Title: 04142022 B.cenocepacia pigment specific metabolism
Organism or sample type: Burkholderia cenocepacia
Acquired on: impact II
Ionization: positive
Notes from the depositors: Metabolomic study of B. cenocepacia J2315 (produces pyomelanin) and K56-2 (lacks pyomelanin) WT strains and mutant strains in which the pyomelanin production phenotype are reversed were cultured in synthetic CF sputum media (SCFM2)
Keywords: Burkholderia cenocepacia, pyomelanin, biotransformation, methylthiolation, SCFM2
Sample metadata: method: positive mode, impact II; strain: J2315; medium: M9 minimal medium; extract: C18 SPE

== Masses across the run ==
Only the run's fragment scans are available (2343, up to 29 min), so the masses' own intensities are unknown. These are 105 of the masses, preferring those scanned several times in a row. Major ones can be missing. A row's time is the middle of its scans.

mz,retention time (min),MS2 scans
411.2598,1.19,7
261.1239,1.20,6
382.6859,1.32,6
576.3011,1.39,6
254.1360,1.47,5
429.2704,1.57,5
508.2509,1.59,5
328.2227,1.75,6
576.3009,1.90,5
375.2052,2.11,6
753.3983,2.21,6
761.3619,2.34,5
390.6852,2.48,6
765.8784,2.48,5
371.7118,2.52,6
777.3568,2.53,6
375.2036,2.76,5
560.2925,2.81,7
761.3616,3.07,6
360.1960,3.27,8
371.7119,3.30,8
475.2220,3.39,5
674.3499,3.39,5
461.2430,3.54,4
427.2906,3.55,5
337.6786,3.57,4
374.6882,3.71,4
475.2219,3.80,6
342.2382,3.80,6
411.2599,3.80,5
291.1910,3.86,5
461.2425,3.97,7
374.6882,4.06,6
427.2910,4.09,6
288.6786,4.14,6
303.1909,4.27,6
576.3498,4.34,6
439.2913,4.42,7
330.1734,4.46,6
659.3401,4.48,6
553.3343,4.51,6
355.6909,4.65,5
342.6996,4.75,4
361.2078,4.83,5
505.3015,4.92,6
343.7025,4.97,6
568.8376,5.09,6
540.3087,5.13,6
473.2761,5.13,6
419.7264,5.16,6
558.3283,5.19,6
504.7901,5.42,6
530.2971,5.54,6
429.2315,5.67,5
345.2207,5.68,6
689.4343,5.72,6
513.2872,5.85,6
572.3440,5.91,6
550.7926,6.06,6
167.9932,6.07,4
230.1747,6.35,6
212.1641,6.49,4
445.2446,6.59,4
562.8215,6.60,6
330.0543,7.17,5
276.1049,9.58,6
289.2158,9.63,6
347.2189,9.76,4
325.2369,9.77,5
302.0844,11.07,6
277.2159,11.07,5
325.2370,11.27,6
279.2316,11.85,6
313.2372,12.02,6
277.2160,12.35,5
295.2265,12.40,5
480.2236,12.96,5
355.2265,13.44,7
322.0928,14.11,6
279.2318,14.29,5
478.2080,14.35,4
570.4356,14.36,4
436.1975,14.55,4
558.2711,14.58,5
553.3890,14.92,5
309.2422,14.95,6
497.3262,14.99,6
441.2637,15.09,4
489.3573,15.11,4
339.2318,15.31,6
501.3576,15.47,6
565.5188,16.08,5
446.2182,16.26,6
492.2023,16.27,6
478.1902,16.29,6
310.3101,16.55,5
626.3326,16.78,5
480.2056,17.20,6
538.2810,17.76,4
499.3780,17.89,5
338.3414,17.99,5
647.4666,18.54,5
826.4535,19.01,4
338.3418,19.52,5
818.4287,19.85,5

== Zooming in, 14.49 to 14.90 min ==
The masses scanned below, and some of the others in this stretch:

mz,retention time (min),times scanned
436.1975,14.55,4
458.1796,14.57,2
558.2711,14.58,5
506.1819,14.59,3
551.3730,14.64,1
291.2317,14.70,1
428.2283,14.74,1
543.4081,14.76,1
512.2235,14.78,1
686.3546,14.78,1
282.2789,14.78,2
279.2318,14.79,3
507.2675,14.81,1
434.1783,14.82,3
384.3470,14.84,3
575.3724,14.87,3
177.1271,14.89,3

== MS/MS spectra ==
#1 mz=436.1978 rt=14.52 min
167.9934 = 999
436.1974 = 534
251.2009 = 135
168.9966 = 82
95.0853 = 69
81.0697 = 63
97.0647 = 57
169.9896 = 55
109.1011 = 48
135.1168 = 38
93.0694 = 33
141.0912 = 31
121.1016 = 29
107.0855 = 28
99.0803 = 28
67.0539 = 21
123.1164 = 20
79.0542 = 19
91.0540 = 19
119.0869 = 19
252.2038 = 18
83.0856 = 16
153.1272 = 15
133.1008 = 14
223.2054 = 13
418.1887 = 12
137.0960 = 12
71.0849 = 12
By mass alone: 97.0647 C6H9O+, 95.0853 C7H11+, 81.0697 C6H9+. No confident formula. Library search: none.

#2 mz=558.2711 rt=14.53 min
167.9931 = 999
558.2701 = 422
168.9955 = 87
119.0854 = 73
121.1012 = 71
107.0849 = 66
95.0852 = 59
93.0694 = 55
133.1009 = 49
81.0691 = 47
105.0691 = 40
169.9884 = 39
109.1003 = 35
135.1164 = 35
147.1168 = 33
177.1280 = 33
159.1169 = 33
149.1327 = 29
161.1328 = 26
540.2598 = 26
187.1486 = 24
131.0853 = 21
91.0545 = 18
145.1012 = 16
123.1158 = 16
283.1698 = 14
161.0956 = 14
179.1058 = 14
By mass alone: 121.1012 C9H13+, 119.0854 C9H11+, 107.0849 C8H11+, 95.0852 C7H11+, 93.0694 C7H9+. No confident formula. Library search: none.

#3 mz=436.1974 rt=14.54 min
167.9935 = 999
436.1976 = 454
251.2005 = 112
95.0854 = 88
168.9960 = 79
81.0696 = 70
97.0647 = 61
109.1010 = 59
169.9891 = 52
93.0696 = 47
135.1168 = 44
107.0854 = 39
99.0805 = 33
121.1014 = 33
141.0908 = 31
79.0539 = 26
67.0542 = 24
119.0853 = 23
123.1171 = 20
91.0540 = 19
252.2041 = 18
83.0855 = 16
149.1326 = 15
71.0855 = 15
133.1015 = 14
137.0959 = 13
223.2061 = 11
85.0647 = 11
By mass alone: 109.1010 C8H13+, 97.0647 C6H9O+, 95.0854 C7H11+, 81.0696 C6H9+. No confident formula. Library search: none.

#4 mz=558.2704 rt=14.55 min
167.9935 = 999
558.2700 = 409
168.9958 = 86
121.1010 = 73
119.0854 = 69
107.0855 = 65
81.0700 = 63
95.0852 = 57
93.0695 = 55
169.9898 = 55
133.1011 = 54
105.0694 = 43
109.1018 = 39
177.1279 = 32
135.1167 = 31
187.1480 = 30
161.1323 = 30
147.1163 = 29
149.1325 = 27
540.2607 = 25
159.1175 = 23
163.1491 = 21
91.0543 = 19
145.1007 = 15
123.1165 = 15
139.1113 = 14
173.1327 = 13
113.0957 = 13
By mass alone: 133.1011 C10H13+, 121.1010 C9H13+, 119.0854 C9H11+, 107.0855 C8H11+, 95.0852 C7H11+, 93.0695 C7H9+, 81.0700 C6H9+. No confident formula. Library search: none.

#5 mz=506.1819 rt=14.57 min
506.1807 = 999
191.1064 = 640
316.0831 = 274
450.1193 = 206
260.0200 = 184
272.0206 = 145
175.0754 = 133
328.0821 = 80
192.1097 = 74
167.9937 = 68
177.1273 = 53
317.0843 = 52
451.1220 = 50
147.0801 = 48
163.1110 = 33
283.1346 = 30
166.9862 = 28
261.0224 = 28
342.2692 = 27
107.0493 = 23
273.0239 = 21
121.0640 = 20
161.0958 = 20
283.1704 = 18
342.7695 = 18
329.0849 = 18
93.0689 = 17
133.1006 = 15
Neutral losses: C4H8 to 450.1193. By mass alone: 163.1110 C11H15O+. No confident formula. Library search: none.

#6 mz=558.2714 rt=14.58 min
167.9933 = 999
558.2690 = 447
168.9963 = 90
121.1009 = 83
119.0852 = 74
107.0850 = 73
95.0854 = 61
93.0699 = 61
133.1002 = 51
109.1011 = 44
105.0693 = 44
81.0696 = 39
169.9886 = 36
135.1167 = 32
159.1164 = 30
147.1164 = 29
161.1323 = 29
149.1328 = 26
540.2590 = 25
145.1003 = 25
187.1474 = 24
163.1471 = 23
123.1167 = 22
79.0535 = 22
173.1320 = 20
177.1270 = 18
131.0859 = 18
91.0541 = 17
By mass alone: 121.1009 C9H13+, 119.0852 C9H11+, 107.0850 C8H11+, 95.0854 C7H11+, 93.0699 C7H9+. No confident formula. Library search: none.

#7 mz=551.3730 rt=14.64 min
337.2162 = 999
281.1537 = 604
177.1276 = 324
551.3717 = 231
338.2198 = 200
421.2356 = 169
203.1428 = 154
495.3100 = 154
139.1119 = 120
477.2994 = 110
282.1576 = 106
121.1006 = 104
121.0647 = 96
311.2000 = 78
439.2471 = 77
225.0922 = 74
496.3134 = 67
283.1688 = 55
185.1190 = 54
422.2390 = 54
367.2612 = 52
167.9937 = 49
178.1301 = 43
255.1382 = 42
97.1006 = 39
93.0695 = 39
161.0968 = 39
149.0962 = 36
Tentative composition C35H51O5+. (p = 0.59).
Peak assignments: 551.3717 C35H51O5+ (precursor); 495.3100 C31H43O5+; 477.2994 C31H41O4+; 439.2471 C27H35O5+; 421.2356 C27H33O4+; 367.2612 C25H35O2+; 337.2162 C23H29O2+; 311.2000 C21H27O2+; 283.1688 C19H23O2+; 281.1537 C19H21O2+; 255.1382 C17H19O2+; 203.1428 C14H19O+; 177.1276 C12H17O+; 139.1119 C9H15O+; 121.1006 C9H13+; 121.0647 C8H9O+

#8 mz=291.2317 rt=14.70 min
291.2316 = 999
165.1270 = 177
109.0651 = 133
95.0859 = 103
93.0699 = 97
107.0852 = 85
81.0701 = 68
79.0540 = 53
[M+H]+ of C19H30O2; best candidate, uncertain: androst-5-en-3beta,17beta-diol, CC12CCC(O)CC1=CCC1C2CCC2(C)C(O)CCC12. (p = 0.53).
Peak assignments: 291.2316 C19H31O2+ (precursor); 165.1270 C11H17O+; 109.0651 C7H9O+; 107.0852 C8H11+; 95.0859 C7H11+; 93.0699 C7H9+; 81.0701 C6H9+; 79.0540 C6H7+
Chance of each structure for C19H30O2 [M+H]+: 53% androst-5-en-3beta,17beta-diol, CC12CCC(O)CC1=CCC1C2CCC2(C)C(O)CCC12; 24% 4-Androstenediol, CC12CCC(O)C=C1CCC1C2CCC2(C)C(O)CCC12; 5% CC12CCC(O)CC1=CCC1C2CCC2(C)CCCC12O; 18% other

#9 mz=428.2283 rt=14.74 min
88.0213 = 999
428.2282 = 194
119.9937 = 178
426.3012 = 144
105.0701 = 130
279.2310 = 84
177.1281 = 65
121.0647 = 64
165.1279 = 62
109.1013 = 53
By mass alone: 121.0647 C8H9O+, 109.1013 C8H13+, 105.0701 C8H9+. Formula candidates: C22H38NO3S2+ 0.08. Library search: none.

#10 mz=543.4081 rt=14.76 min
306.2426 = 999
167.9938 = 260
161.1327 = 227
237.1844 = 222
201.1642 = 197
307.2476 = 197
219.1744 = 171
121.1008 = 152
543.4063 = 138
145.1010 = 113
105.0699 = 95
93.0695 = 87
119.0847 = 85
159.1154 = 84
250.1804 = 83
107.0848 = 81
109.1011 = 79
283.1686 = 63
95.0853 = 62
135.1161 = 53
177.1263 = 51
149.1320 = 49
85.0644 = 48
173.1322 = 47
By mass alone: 161.1327 C12H17+, 145.1010 C11H13+, 135.1161 C10H15+, 121.1008 C9H13+, 119.0847 C9H11+, 109.1011 C8H13+, 107.0848 C8H11+, 105.0699 C8H9+, 95.0853 C7H11+, 93.0695 C7H9+. No confident formula. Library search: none.

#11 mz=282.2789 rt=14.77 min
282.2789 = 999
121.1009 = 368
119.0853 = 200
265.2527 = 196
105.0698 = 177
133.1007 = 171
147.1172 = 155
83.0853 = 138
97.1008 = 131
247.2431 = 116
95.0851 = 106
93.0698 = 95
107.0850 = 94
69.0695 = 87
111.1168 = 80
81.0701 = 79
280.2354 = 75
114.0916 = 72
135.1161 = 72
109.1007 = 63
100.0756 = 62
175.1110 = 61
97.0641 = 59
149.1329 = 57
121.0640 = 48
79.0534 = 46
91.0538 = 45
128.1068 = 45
Composition C18H36NO+; not identified further. (p = 0.95).
Peak assignments: 282.2789 C18H36NO+ (precursor); 265.2527 C18H33O+; 149.1329 C11H17+; 147.1172 C11H15+; 135.1161 C10H15+; 133.1007 C10H13+; 128.1068 C7H14NO+; 121.1009 C9H13+; 119.0853 C9H11+; 114.0916 C6H12NO+; 111.1168 C8H15+; 109.1007 C8H13+; 107.0850 C8H11+; 105.0698 C8H9+; 100.0756 C5H10NO+; 97.1008 C7H13+; 97.0641 C6H9O+; 95.0851 C7H11+; 93.0698 C7H9+; 91.0538 C7H7+; 83.0853 C6H11+; 81.0701 C6H9+; 79.0534 C6H7+; 69.0695 C5H9+

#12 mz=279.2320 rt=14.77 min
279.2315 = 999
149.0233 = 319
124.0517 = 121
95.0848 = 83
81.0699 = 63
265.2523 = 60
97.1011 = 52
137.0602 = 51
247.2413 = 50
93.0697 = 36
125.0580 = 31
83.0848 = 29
Ion C18H31O2+, likely [M+H]+ of C18H30O2; structure open.

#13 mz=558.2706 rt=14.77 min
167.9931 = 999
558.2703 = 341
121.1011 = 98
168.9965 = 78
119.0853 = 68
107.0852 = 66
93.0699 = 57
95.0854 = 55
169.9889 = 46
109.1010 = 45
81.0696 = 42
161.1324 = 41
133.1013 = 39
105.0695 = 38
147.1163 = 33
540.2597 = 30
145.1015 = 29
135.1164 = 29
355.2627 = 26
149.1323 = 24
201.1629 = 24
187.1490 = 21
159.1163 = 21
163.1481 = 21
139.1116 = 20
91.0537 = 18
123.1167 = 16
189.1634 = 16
By mass alone: 121.1011 C9H13+, 119.0853 C9H11+, 107.0852 C8H11+, 95.0854 C7H11+, 93.0699 C7H9+. No confident formula. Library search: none.

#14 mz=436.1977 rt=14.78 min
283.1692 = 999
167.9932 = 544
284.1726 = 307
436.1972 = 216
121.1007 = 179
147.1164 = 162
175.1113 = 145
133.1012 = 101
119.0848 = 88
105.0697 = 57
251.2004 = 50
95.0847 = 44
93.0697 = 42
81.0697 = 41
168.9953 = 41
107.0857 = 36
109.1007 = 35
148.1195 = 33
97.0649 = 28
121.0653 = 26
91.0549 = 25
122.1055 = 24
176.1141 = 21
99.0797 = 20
By mass alone: 147.1164 C11H15+, 133.1012 C10H13+, 121.1007 C9H13+, 119.0848 C9H11+, 105.0697 C8H9+. No confident formula. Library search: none.

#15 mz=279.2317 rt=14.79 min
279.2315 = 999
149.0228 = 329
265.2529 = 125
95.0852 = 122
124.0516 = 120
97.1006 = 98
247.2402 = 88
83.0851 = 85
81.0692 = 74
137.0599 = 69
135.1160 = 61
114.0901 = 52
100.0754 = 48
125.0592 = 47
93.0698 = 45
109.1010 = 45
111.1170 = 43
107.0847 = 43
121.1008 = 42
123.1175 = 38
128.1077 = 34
Ion C18H31O2+, likely [M+H]+ of C18H30O2; structure open. (p = 0.80).
Peak assignments: 279.2315 C18H31O2+ (precursor); 137.0599 C8H9O2+; 135.1160 C10H15+; 125.0592 C7H9O2+; 124.0516 C7H8O2+•; 123.1175 C9H15+; 121.1008 C9H13+; 111.1170 C8H15+; 109.1010 C8H13+; 107.0847 C8H11+; 97.1006 C7H13+; 95.0852 C7H11+; 93.0698 C7H9+; 83.0851 C6H11+; 81.0692 C6H9+

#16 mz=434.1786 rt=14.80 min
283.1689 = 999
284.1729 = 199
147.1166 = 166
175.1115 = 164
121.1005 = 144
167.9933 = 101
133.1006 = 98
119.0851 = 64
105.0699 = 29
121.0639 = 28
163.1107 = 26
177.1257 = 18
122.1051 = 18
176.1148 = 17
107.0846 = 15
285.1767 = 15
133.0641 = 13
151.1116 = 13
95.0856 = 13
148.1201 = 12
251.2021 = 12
By mass alone: 147.1166 C11H15+, 133.1006 C10H13+, 121.1005 C9H13+, 119.0851 C9H11+. No confident formula. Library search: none.

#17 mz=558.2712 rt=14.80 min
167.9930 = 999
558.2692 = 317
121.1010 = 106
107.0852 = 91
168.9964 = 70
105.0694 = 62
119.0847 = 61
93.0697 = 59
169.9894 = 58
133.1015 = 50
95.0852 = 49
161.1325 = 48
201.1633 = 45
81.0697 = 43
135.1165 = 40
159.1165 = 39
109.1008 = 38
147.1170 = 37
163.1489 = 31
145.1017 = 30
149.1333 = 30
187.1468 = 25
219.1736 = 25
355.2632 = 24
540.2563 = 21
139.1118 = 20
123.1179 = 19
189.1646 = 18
By mass alone: 133.1015 C10H13+, 121.1010 C9H13+, 119.0847 C9H11+, 107.0852 C8H11+, 105.0694 C8H9+, 93.0697 C7H9+. No confident formula. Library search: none.

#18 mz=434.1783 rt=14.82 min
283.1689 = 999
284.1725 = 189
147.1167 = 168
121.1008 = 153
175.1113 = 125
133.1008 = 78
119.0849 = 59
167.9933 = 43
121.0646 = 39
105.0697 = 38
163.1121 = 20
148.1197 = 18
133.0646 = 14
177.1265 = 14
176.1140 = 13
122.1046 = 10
By mass alone: 147.1167 C11H15+, 133.1008 C10H13+, 121.1008 C9H13+, 119.0849 C9H11+. No confident formula. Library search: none.

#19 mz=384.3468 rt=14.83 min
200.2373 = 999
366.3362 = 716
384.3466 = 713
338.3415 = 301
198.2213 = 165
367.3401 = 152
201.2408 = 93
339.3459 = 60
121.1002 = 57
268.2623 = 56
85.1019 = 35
Ion C23H46NO3+, likely [M+H]+ of C23H45NO3; structure open. (p = 0.99). Class: Fatty Acyls.
Peak assignments: 384.3466 C23H46NO3+ (precursor); 366.3362 C23H44NO2+; 338.3415 C22H44NO+; 268.2623 C17H34NO+; 200.2373 C13H30N+; 198.2213 C13H28N+; 121.1002 C9H13+
Chance of each structure for C23H45NO3 [M+H]+: 11% CCCCCCCCCCCCCNC(=O)CCCCCCCCC(=O)O (in silico); 3% CCCCCCCCCCCCN(C)C(=O)CCCCCCCCC(=O)O (in silico); 86% other

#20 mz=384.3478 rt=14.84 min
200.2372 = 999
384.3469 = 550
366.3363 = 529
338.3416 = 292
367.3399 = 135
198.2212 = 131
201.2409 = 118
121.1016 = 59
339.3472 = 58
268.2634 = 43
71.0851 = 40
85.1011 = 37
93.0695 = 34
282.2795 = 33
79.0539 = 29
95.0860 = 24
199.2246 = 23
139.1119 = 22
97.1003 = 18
Ion C23H46NO3+, likely [M+H]+ of C23H45NO3; structure open. (p = 0.99). Class: Fatty Acyls.
Peak assignments: 384.3469 C23H46NO3+ (precursor); 366.3363 C23H44NO2+; 338.3416 C22H44NO+; 268.2634 C17H34NO+; 200.2372 C13H30N+; 198.2212 C13H28N+; 121.1016 C9H13+
Chance of each structure for C23H45NO3 [M+H]+: 11% CCCCCCCCCCCCCNC(=O)CCCCCCCCC(=O)O (in silico); 3% CCCCCCCCCCCCN(C)C(=O)CCCCCCCCC(=O)O (in silico); 86% other

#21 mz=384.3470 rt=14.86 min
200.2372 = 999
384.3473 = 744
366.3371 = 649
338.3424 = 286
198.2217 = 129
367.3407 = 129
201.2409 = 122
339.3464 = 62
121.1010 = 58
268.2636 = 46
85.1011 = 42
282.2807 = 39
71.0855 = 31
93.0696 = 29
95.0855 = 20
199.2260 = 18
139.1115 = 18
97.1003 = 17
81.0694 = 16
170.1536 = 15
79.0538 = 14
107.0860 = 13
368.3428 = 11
Ion C23H46NO3+, likely [M+H]+ of C23H45NO3; structure open. (p = 0.99). Class: Fatty Acyls.
Peak assignments: 384.3473 C23H46NO3+ (precursor); 366.3371 C23H44NO2+; 268.2636 C17H34NO+; 200.2372 C13H30N+; 198.2217 C13H28N+; 121.1010 C9H13+; 85.1011 C6H13+
Chance of each structure for C23H45NO3 [M+H]+: 11% CCCCCCCCCCCCCNC(=O)CCCCCCCCC(=O)O (in silico); 3% CCCCCCCCCCCCN(C)C(=O)CCCCCCCCC(=O)O (in silico); 86% other

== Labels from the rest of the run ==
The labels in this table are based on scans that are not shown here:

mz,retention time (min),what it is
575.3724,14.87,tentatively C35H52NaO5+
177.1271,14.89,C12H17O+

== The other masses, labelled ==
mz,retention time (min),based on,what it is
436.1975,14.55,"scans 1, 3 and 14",no label
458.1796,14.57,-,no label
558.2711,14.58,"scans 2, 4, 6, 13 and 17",no label
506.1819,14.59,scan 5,no label
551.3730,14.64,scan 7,tentatively C35H51O5+
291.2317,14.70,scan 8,"tentatively androst-5-en-3beta,17beta-diol, C19H30O2 [M+H]+"
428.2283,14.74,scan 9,no label
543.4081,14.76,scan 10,no label
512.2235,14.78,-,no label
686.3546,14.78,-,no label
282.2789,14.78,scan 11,C18H36NO+
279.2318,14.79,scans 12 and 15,probably C18H30O2 [M+H]+
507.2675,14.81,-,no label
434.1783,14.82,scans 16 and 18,no label
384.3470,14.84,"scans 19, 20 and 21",probably C23H45NO3 [M+H]+